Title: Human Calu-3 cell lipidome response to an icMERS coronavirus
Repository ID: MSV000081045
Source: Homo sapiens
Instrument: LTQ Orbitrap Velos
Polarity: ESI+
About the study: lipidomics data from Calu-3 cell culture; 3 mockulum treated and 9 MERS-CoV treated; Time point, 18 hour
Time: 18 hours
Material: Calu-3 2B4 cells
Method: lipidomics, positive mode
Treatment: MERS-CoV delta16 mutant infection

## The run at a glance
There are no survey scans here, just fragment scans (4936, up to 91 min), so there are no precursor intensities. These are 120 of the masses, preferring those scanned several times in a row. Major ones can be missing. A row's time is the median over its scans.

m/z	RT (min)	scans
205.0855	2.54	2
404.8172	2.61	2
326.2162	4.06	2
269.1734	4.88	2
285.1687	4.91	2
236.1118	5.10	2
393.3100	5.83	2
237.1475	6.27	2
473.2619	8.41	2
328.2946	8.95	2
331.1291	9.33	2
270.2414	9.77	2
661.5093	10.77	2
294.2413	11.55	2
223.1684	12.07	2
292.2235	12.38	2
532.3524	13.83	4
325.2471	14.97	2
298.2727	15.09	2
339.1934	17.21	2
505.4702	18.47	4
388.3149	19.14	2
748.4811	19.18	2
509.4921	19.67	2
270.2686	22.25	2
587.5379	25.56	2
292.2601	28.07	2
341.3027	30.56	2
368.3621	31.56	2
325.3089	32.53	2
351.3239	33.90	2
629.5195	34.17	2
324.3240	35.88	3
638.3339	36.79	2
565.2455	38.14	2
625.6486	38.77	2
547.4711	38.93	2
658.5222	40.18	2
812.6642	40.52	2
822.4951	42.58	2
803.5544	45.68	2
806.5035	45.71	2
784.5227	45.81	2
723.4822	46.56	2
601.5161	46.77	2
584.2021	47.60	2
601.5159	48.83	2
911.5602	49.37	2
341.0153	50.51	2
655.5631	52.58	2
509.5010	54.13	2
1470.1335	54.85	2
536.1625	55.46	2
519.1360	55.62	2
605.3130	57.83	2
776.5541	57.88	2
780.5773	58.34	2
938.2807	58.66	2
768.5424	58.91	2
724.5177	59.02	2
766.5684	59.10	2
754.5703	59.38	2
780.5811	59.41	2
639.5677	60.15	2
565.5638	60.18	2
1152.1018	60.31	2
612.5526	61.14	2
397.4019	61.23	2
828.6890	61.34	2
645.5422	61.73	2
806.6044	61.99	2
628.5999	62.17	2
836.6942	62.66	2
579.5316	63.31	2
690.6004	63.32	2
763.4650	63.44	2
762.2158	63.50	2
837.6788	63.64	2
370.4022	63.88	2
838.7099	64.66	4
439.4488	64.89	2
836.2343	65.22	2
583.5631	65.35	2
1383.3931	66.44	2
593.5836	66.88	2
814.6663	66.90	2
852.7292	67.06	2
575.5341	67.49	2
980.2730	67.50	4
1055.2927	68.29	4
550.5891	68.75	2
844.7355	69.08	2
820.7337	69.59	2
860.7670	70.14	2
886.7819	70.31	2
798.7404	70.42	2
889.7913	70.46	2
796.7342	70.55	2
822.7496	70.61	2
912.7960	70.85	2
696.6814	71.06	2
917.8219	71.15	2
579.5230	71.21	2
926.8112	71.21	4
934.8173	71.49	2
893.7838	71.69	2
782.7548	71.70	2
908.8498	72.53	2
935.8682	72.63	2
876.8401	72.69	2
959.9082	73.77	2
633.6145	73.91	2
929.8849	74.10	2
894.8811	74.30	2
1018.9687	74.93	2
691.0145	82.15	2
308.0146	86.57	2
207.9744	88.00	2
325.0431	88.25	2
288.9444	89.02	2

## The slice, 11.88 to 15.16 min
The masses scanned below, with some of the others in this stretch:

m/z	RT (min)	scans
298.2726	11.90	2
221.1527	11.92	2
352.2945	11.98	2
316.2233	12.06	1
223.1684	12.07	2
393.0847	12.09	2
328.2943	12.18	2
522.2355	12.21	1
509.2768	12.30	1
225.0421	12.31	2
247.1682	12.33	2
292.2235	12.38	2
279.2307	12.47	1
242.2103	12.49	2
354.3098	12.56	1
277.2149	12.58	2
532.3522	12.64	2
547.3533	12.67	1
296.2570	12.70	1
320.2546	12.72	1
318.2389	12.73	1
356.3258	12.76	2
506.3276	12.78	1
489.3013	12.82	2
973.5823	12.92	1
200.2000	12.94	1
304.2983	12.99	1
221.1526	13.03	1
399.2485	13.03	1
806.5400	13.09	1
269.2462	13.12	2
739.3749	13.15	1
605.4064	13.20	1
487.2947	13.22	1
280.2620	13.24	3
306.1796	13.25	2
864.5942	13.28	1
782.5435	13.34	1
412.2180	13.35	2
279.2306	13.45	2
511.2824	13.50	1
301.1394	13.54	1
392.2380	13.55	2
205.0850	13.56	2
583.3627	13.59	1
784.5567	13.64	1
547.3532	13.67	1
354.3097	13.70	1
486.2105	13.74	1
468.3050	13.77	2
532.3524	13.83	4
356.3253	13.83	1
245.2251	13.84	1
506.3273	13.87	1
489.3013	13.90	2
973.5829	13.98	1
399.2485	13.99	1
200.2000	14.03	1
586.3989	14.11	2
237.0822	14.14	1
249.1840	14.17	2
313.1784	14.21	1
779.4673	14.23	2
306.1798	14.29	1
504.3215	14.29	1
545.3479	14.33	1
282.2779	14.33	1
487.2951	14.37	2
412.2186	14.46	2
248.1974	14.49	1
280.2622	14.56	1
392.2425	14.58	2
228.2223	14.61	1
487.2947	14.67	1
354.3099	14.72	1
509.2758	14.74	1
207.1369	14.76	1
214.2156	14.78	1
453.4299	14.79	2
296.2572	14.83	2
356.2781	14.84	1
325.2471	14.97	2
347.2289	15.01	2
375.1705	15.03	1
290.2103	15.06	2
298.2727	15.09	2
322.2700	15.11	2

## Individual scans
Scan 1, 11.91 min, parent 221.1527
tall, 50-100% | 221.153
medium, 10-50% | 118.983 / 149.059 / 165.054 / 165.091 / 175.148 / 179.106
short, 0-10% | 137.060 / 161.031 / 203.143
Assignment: Ion C14H21O2+, likely [M+H]+ of C14H20O2; structure open.
Peaks: m/z 221.153 C14H21O2+ (precursor) | m/z 203.143 C14H19O+ (loss of H2O) | m/z 179.106 C11H15O2+ (loss of C3H6) | m/z 175.148 C13H19+ (loss of CH2O2) | m/z 165.091 C10H13O2+ (loss of C4H8) | m/z 149.059 C9H9O2+ (loss of C5H12) | m/z 137.060 C8H9O2+ (loss of C6H12)

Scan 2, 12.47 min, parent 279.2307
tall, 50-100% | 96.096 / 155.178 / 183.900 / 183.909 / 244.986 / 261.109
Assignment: The ion is C18H31O2+. This scan alone may not settle the call. Much of the strong signal is not assigned to this ion.

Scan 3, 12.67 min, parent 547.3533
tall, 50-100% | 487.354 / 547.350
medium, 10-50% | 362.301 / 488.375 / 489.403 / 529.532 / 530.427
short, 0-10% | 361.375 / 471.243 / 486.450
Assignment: Ranked ion formulas (unconfirmed): C31H51N2O4S+, score 0.19.

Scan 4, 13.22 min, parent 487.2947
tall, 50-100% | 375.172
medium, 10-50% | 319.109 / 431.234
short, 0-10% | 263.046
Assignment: Tentatively CC(C)(C)c1cc2c(c(C(C)(C)C)c1)OP(=O)(O)Oc1c(cc(C(C)(C)C)cc1C(C)(C)C)C2 (C29H43O4P, [M+H]+). Likely class: Organic phosphoric acids and derivatives.
Peaks: m/z 431.234 C25H36O4P+ (loss of C4H8) | m/z 375.172 C21H28O4P+ | m/z 319.109 C17H20O4P+
Ranked candidates for C29H43O4P [M+H]+: CC(C)(C)c1cc2c(c(C(C)(C)C)c1)OP(=O)(O)Oc1c(cc(C(C)(C)C)cc1C(C)(C)C)C2 (0.54) | CC(C)(C)c1ccc2c(C(C)(C)C)c1Cc1c(C(C)(C)C)ccc(c1C(C)(C)C)OP(=O)(O)O2 (0.04) | COP1(=O)Oc2c(cc(C(C)(C)C)cc2C(C)(C)C)-c2cc(C(C)(C)C)cc(C(C)(C)C)c2O1 (0.04) | CC(C)(C)c1cc2c(c(C(C)(C)C)c1)Cc1c(cc(C(C)(C)C)cc1C(C)(C)C)OP(=O)(O)O2 (0.04) | none of these (0.34)

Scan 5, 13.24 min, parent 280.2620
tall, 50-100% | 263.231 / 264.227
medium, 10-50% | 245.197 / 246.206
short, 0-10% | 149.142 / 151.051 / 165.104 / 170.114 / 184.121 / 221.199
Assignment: Ion formula probably C18H34NO+. Much of the strong signal is not assigned to this ion.

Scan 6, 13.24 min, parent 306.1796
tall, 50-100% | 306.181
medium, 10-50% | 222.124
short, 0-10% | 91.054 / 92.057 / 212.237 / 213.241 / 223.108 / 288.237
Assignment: Ion formula probably C16H24N3O3+. This scan alone may not settle the call.
Peaks: m/z 306.181 C16H24N3O3+ (precursor) | m/z 223.108 C11H15N2O3+ (loss of C5H9N) | m/z 222.124 C11H16N3O2+ (loss of C5H8O) | m/z 91.054 C7H7+

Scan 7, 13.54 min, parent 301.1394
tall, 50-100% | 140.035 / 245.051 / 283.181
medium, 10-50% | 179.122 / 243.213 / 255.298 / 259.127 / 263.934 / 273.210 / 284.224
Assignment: Ion formula probably C16H22NaO4+. This scan alone may not settle the call. Much of the strong signal is not assigned to this ion.

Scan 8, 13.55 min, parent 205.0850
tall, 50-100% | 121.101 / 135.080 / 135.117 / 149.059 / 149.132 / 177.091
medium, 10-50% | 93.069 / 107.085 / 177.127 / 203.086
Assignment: Ion formula probably C12H13O3+.

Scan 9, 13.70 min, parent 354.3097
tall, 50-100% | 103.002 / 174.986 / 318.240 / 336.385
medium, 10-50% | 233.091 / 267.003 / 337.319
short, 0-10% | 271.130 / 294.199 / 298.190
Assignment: Reads as siloxane background ion. This scan alone may not settle the call.

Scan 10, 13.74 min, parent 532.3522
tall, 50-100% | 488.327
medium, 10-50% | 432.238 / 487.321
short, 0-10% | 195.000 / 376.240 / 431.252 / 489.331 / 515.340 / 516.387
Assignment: Ranked ion formulas (unconfirmed): C31H51NO4P+, score 0.09.

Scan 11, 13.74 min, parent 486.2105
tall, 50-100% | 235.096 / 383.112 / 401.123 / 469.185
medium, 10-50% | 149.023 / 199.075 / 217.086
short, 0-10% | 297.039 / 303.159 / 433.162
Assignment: Ion formula probably C26H32NO8+.
Peaks: m/z 469.185 C26H29O8+ (loss of NH3) | m/z 401.123 C21H21O8+ (loss of C5H11N) | m/z 383.112 C21H19O7+ | m/z 303.159 C18H23O4+ | m/z 297.039 C16H9O6+ | m/z 235.096 C13H15O4+ | m/z 217.086 C13H13O3+ | m/z 199.075 C13H11O2+ | m/z 149.023 C8H5O3+

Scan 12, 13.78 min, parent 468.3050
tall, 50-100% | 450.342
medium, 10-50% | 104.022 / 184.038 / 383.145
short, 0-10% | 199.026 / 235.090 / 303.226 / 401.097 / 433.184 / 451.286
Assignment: The ion is C22H47NO7P+. This scan alone may not settle the call. Much of the strong signal is not assigned to this ion.

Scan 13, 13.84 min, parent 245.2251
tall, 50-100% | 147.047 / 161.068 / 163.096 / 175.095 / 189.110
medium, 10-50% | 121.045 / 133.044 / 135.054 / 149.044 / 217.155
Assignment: The ion is C18H29+. This scan alone may not settle the call. Much of the strong signal is not assigned to this ion.

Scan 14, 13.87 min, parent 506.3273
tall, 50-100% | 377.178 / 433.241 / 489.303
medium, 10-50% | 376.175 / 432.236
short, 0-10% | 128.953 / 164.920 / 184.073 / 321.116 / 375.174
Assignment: Ion formula probably C29H47NO4P+. What was isolated is the M+2 isotope of that ion.

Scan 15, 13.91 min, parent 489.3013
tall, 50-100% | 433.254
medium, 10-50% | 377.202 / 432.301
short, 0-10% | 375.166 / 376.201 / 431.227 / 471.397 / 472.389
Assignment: Ion formula probably C29H44O4P+. What was isolated is the M+2 isotope of that ion.

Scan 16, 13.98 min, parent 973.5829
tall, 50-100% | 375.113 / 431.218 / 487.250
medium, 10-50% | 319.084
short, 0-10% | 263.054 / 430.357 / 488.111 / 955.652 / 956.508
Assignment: Ion formula probably C58H87O8P2+. This scan alone may not settle the call.
Peaks: m/z 487.250 C31H35O5+ | m/z 319.084 C13H21O5P2+

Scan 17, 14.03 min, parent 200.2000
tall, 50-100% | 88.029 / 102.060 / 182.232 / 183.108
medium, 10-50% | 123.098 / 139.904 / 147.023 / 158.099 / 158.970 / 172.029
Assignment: Ion formula probably C12H26NO+. Much of the strong signal is not assigned to this ion.

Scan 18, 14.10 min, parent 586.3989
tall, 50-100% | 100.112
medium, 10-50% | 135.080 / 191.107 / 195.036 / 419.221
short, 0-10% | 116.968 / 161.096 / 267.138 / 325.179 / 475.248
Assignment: Ranked ion formulas (unconfirmed): C35H57NO4P+, score 0.27. Small ions: 135.080 C9H11O+, 100.112 C6H14N+.

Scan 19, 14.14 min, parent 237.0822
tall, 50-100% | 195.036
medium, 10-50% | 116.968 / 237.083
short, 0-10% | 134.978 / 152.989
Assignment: Reads as inorganic or metal-containing ion.

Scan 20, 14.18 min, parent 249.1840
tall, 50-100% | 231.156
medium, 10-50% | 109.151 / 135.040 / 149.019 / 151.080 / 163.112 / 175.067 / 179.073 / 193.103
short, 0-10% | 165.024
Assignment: The ion is C16H25O2+. This scan alone may not settle the call. Much of the strong signal is not assigned to this ion.

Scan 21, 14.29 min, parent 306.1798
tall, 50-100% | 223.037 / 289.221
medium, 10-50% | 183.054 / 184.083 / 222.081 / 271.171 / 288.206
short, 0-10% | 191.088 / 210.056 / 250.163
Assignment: Ion formula probably C16H24N3O3+. This scan alone may not settle the call. Much of the strong signal is not assigned to this ion.

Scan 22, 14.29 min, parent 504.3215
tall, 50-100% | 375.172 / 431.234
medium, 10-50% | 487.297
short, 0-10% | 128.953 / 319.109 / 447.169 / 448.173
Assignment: Ion formula probably C29H47NO4P+.
Peaks: m/z 487.297 C29H44O4P+ (loss of NH3) | m/z 431.234 C25H36O4P+ (loss of C4H11N) | m/z 375.172 C21H28O4P+ | m/z 319.109 C17H20O4P+
Ranked candidates for C29H43O4P [M+NH4]+: CC(C)(C)c1cc2c(c(C(C)(C)C)c1)OP(=O)(O)Oc1c(cc(C(C)(C)C)cc1C(C)(C)C)C2 (0.47) | none of these (0.53)

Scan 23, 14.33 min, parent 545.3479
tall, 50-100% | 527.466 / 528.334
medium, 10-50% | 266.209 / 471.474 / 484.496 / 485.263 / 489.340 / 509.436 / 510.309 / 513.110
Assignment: Ion formula probably C31H50N2O4P+. Another ion of the same compound would help confirm this. Much of the strong signal is not assigned to this ion.

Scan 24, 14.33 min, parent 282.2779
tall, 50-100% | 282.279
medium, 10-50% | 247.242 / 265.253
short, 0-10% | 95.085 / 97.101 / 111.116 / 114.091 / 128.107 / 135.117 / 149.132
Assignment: A weak lead: FA 18:1 amide, C18H35NO, [M+H]+.
Peaks: m/z 282.279 C18H36NO+ (precursor) | m/z 265.253 C18H33O+ (loss of NH3) | m/z 247.242 C18H31+ (loss of H2O + NH3) | m/z 149.132 C11H17+ | m/z 135.117 C10H15+ | m/z 128.107 C7H14NO+ | m/z 114.091 C6H12NO+ | m/z 111.116 C8H15+ | m/z 97.101 C7H13+ | m/z 95.085 C7H11+

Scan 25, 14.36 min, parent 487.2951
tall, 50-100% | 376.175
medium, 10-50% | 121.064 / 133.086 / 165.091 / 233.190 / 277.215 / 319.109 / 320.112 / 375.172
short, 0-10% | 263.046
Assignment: Ion formula probably C29H44O4P+.

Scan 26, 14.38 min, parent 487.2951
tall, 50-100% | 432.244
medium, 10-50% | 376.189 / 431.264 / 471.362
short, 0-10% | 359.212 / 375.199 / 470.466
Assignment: The ion is C29H44O4P+. This scan alone may not settle the call.

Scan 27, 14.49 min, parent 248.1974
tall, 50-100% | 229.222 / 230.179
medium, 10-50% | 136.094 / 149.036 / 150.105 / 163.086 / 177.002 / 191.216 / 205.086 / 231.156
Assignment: Ion formula probably C14H27NNaO+. Another ion of the same compound would help confirm this. Much of the strong signal is not assigned to this ion.

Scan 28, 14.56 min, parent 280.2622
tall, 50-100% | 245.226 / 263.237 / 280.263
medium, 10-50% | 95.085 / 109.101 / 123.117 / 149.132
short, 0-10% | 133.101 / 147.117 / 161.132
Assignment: A weak lead: FA 18:2 amide, C18H33NO, [M+H]+.
Peaks: m/z 280.263 C18H34NO+ (precursor) | m/z 263.237 C18H31O+ (loss of NH3) | m/z 245.226 C18H29+ (loss of H2O + NH3) | m/z 149.132 C11H17+ | m/z 147.117 C11H15+ | m/z 133.101 C10H13+ | m/z 123.117 C9H15+ | m/z 109.101 C8H13+ | m/z 95.085 C7H11+

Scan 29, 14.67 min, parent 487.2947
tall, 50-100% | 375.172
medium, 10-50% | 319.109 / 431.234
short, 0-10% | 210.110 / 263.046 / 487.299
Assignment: Tentatively CC(C)(C)c1cc2c(c(C(C)(C)C)c1)OP(=O)(O)Oc1c(cc(C(C)(C)C)cc1C(C)(C)C)C2 (C29H43O4P, [M+H]+). Likely class: Organic phosphoric acids and derivatives.
Peaks: m/z 487.299 C29H44O4P+ (precursor) | m/z 431.234 C25H36O4P+ (loss of C4H8) | m/z 375.172 C21H28O4P+ | m/z 319.109 C17H20O4P+
Ranked candidates for C29H43O4P [M+H]+: CC(C)(C)c1cc2c(c(C(C)(C)C)c1)OP(=O)(O)Oc1c(cc(C(C)(C)C)cc1C(C)(C)C)C2 (0.54) | CC(C)(C)c1ccc2c(C(C)(C)C)c1Cc1c(C(C)(C)C)ccc(c1C(C)(C)C)OP(=O)(O)O2 (0.04) | COP1(=O)Oc2c(cc(C(C)(C)C)cc2C(C)(C)C)-c2cc(C(C)(C)C)cc(C(C)(C)C)c2O1 (0.04) | CC(C)(C)c1cc2c(c(C(C)(C)C)c1)Cc1c(cc(C(C)(C)C)cc1C(C)(C)C)OP(=O)(O)O2 (0.04) | none of these (0.34)

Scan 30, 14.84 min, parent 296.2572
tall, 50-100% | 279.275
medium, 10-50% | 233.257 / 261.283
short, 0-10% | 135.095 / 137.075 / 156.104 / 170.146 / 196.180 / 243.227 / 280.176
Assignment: The ion is C18H34NO2+. This scan alone may not settle the call. Much of the strong signal is not assigned to this ion.

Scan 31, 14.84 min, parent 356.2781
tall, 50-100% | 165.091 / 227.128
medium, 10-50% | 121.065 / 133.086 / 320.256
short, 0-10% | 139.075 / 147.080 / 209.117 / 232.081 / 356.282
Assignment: Tentatively CC(C)(C)CC(C)(C)c1ccc(OCCOCCOCCO)cc1 (C20H34O4, [M+NH4]+). Likely class: Benzene and substituted derivatives.
Peaks: m/z 356.282 C20H38NO4+ (precursor) | m/z 227.128 C12H19O4+ | m/z 165.091 C10H13O2+ | m/z 139.075 C8H11O2+ | m/z 121.065 C8H9O+
Ranked candidates for C20H34O4 [M+NH4]+: CC(C)(C)CC(C)(C)c1ccc(OCCOCCOCCO)cc1 (0.64) | CCCCCC(C)(C)c1ccc(OCCOCCOCCO)cc1 (0.06) | none of these (0.30)

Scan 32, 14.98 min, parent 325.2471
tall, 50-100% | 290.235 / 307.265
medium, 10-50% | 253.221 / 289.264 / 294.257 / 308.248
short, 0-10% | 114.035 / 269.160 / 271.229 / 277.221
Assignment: Ion formula probably C18H33N2O3+. Much of the strong signal is not assigned to this ion.

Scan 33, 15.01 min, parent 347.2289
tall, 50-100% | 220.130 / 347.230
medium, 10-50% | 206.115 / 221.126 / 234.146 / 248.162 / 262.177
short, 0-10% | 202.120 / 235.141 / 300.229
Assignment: Ion formula probably C18H32N2NaO3+.
Peaks: m/z 347.230 C18H32N2NaO3+ (precursor) | m/z 262.177 C14H25NNaO2+ (loss of C4H7NO) | m/z 248.162 C13H23NNaO2+ (loss of C5H9NO) | m/z 235.141 C11H20N2NaO2+ | m/z 234.146 C12H21NNaO2+ | m/z 221.126 C10H18N2NaO2+ | m/z 220.130 C11H19NNaO2+ | m/z 206.115 C10H17NNaO2+ | m/z 202.120 C11H17NNaO+

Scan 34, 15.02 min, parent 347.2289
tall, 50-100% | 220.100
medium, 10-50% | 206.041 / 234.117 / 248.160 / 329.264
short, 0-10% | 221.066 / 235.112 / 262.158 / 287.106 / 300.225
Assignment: Ion formula probably C18H32N2NaO3+. Another ion of the same compound would help confirm this. Much of the strong signal is not assigned to this ion.

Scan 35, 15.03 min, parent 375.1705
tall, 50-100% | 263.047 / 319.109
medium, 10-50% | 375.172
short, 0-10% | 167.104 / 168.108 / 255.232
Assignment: Ranked ion formulas (unconfirmed): C21H28O4P+, score 0.43. Neutral losses: C4H8 to 319.109.

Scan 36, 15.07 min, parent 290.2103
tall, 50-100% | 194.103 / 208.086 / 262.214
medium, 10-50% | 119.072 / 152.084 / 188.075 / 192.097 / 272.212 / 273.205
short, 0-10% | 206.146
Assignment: The ion is C18H28NO2+. This scan alone may not settle the call. Much of the strong signal is not assigned to this ion.

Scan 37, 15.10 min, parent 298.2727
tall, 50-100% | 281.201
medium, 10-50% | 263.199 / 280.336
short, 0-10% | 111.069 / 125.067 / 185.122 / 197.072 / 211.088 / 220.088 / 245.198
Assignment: Ion formula probably C18H36NO2+. Much of the strong signal is not assigned to this ion.

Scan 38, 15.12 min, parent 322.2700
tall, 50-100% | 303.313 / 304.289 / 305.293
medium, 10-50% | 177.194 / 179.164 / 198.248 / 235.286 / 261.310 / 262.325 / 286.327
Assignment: Ion formula probably C18H37NNaO2+. Another ion of the same compound would help confirm this.

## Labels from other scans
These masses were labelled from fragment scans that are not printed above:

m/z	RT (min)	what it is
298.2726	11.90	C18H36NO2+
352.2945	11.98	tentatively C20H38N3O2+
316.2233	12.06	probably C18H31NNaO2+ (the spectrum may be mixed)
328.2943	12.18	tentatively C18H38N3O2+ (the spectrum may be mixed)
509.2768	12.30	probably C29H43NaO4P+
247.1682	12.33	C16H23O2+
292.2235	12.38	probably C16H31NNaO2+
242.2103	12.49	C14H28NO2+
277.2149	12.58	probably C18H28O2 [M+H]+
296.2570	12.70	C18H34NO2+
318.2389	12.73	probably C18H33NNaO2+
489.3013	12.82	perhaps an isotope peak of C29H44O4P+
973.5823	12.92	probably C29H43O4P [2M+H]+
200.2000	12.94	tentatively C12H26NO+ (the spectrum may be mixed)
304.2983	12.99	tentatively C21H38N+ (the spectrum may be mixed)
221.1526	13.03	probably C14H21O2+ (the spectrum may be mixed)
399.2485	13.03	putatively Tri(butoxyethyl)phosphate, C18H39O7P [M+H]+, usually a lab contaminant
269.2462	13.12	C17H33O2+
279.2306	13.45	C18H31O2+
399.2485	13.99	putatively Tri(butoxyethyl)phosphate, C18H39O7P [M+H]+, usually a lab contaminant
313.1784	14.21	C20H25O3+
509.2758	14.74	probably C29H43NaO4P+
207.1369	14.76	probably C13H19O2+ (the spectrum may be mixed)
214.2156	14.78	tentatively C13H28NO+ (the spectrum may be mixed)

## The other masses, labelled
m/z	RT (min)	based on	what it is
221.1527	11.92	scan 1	probably C14H20O2 [M+H]+
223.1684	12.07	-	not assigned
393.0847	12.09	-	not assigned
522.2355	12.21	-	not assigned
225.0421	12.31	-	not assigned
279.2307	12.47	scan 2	probably C18H31O2+ (the spectrum may be mixed)
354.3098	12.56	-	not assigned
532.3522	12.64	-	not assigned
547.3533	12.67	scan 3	not assigned
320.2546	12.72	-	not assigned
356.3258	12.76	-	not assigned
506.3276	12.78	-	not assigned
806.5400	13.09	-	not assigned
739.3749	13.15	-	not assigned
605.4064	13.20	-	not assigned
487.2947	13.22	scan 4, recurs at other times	tentatively CC(C)(C)c1cc2c(c(C(C)(C)C)c1)OP(=O)(O)Oc1c(cc(C(C)(C)C)cc1C(C)(C)C)C2, C29H43O4P [M+H]+, usually a lab contaminant (perhaps background, or a peak's tail)
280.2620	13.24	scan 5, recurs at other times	tentatively C18H34NO+ (the spectrum may be mixed) (perhaps background, or a peak's tail)
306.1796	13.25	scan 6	tentatively C16H24N3O3+
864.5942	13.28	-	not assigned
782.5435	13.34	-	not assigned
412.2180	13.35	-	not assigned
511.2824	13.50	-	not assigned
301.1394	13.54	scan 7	tentatively C16H22NaO4+ (the spectrum may be mixed)
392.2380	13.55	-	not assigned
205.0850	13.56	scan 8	tentatively C12H13O3+
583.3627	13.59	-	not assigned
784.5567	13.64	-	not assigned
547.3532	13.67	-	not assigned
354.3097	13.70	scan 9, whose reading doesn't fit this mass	not assigned
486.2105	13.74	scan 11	tentatively C26H32NO8+
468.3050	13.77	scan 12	probably C22H47NO7P+ (the spectrum may be mixed)
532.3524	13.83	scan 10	not assigned
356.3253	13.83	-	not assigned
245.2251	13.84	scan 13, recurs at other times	probably C18H29+ (the spectrum may be mixed) (perhaps background, or a peak's tail)
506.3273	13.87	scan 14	perhaps an isotope peak of C29H47NO4P+
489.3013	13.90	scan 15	perhaps an isotope peak of C29H44O4P+
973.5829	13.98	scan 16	tentatively C58H87O8P2+
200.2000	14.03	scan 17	tentatively C12H26NO+ (the spectrum may be mixed)
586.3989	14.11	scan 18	not assigned
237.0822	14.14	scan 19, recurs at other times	probably an inorganic or metal-containing ion (perhaps background, or a peak's tail)
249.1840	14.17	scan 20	probably C16H25O2+ (the spectrum may be mixed)
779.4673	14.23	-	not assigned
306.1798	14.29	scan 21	tentatively C16H24N3O3+ (the spectrum may be mixed)
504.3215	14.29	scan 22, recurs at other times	tentatively C29H47NO4P+ (perhaps background, or a peak's tail)
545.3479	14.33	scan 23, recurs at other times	tentatively C31H50N2O4P+ (the spectrum may be mixed) (perhaps background, or a peak's tail)
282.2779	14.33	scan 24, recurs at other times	tentatively FA 18:1 amide, C18H35NO [M+H]+, usually a lab contaminant (perhaps background, or a peak's tail)
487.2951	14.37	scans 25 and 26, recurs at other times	tentatively C29H44O4P+ (perhaps background, or a peak's tail)
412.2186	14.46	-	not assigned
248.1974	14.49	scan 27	tentatively C14H27NNaO+ (the spectrum may be mixed)
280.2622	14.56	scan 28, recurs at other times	tentatively FA 18:2 amide, C18H33NO [M+H]+ (perhaps background, or a peak's tail)
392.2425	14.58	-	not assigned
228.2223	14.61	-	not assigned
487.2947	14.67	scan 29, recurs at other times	tentatively CC(C)(C)c1cc2c(c(C(C)(C)C)c1)OP(=O)(O)Oc1c(cc(C(C)(C)C)cc1C(C)(C)C)C2, C29H43O4P [M+H]+, usually a lab contaminant (perhaps background, or a peak's tail)
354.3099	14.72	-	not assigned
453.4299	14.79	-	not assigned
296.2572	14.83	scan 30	probably C18H34NO2+ (the spectrum may be mixed)
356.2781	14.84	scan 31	tentatively CC(C)(C)CC(C)(C)c1ccc(OCCOCCOCCO)cc1, C20H34O4 [M+NH4]+, usually a lab contaminant
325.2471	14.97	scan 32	tentatively C18H33N2O3+ (the spectrum may be mixed)
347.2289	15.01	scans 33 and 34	tentatively C18H32N2NaO3+
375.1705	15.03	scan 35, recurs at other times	not assigned (perhaps background, or a peak's tail)
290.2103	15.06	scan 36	probably C18H28NO2+ (the spectrum may be mixed)
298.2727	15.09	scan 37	tentatively C18H36NO2+ (the spectrum may be mixed)
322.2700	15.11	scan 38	tentatively C18H37NNaO2+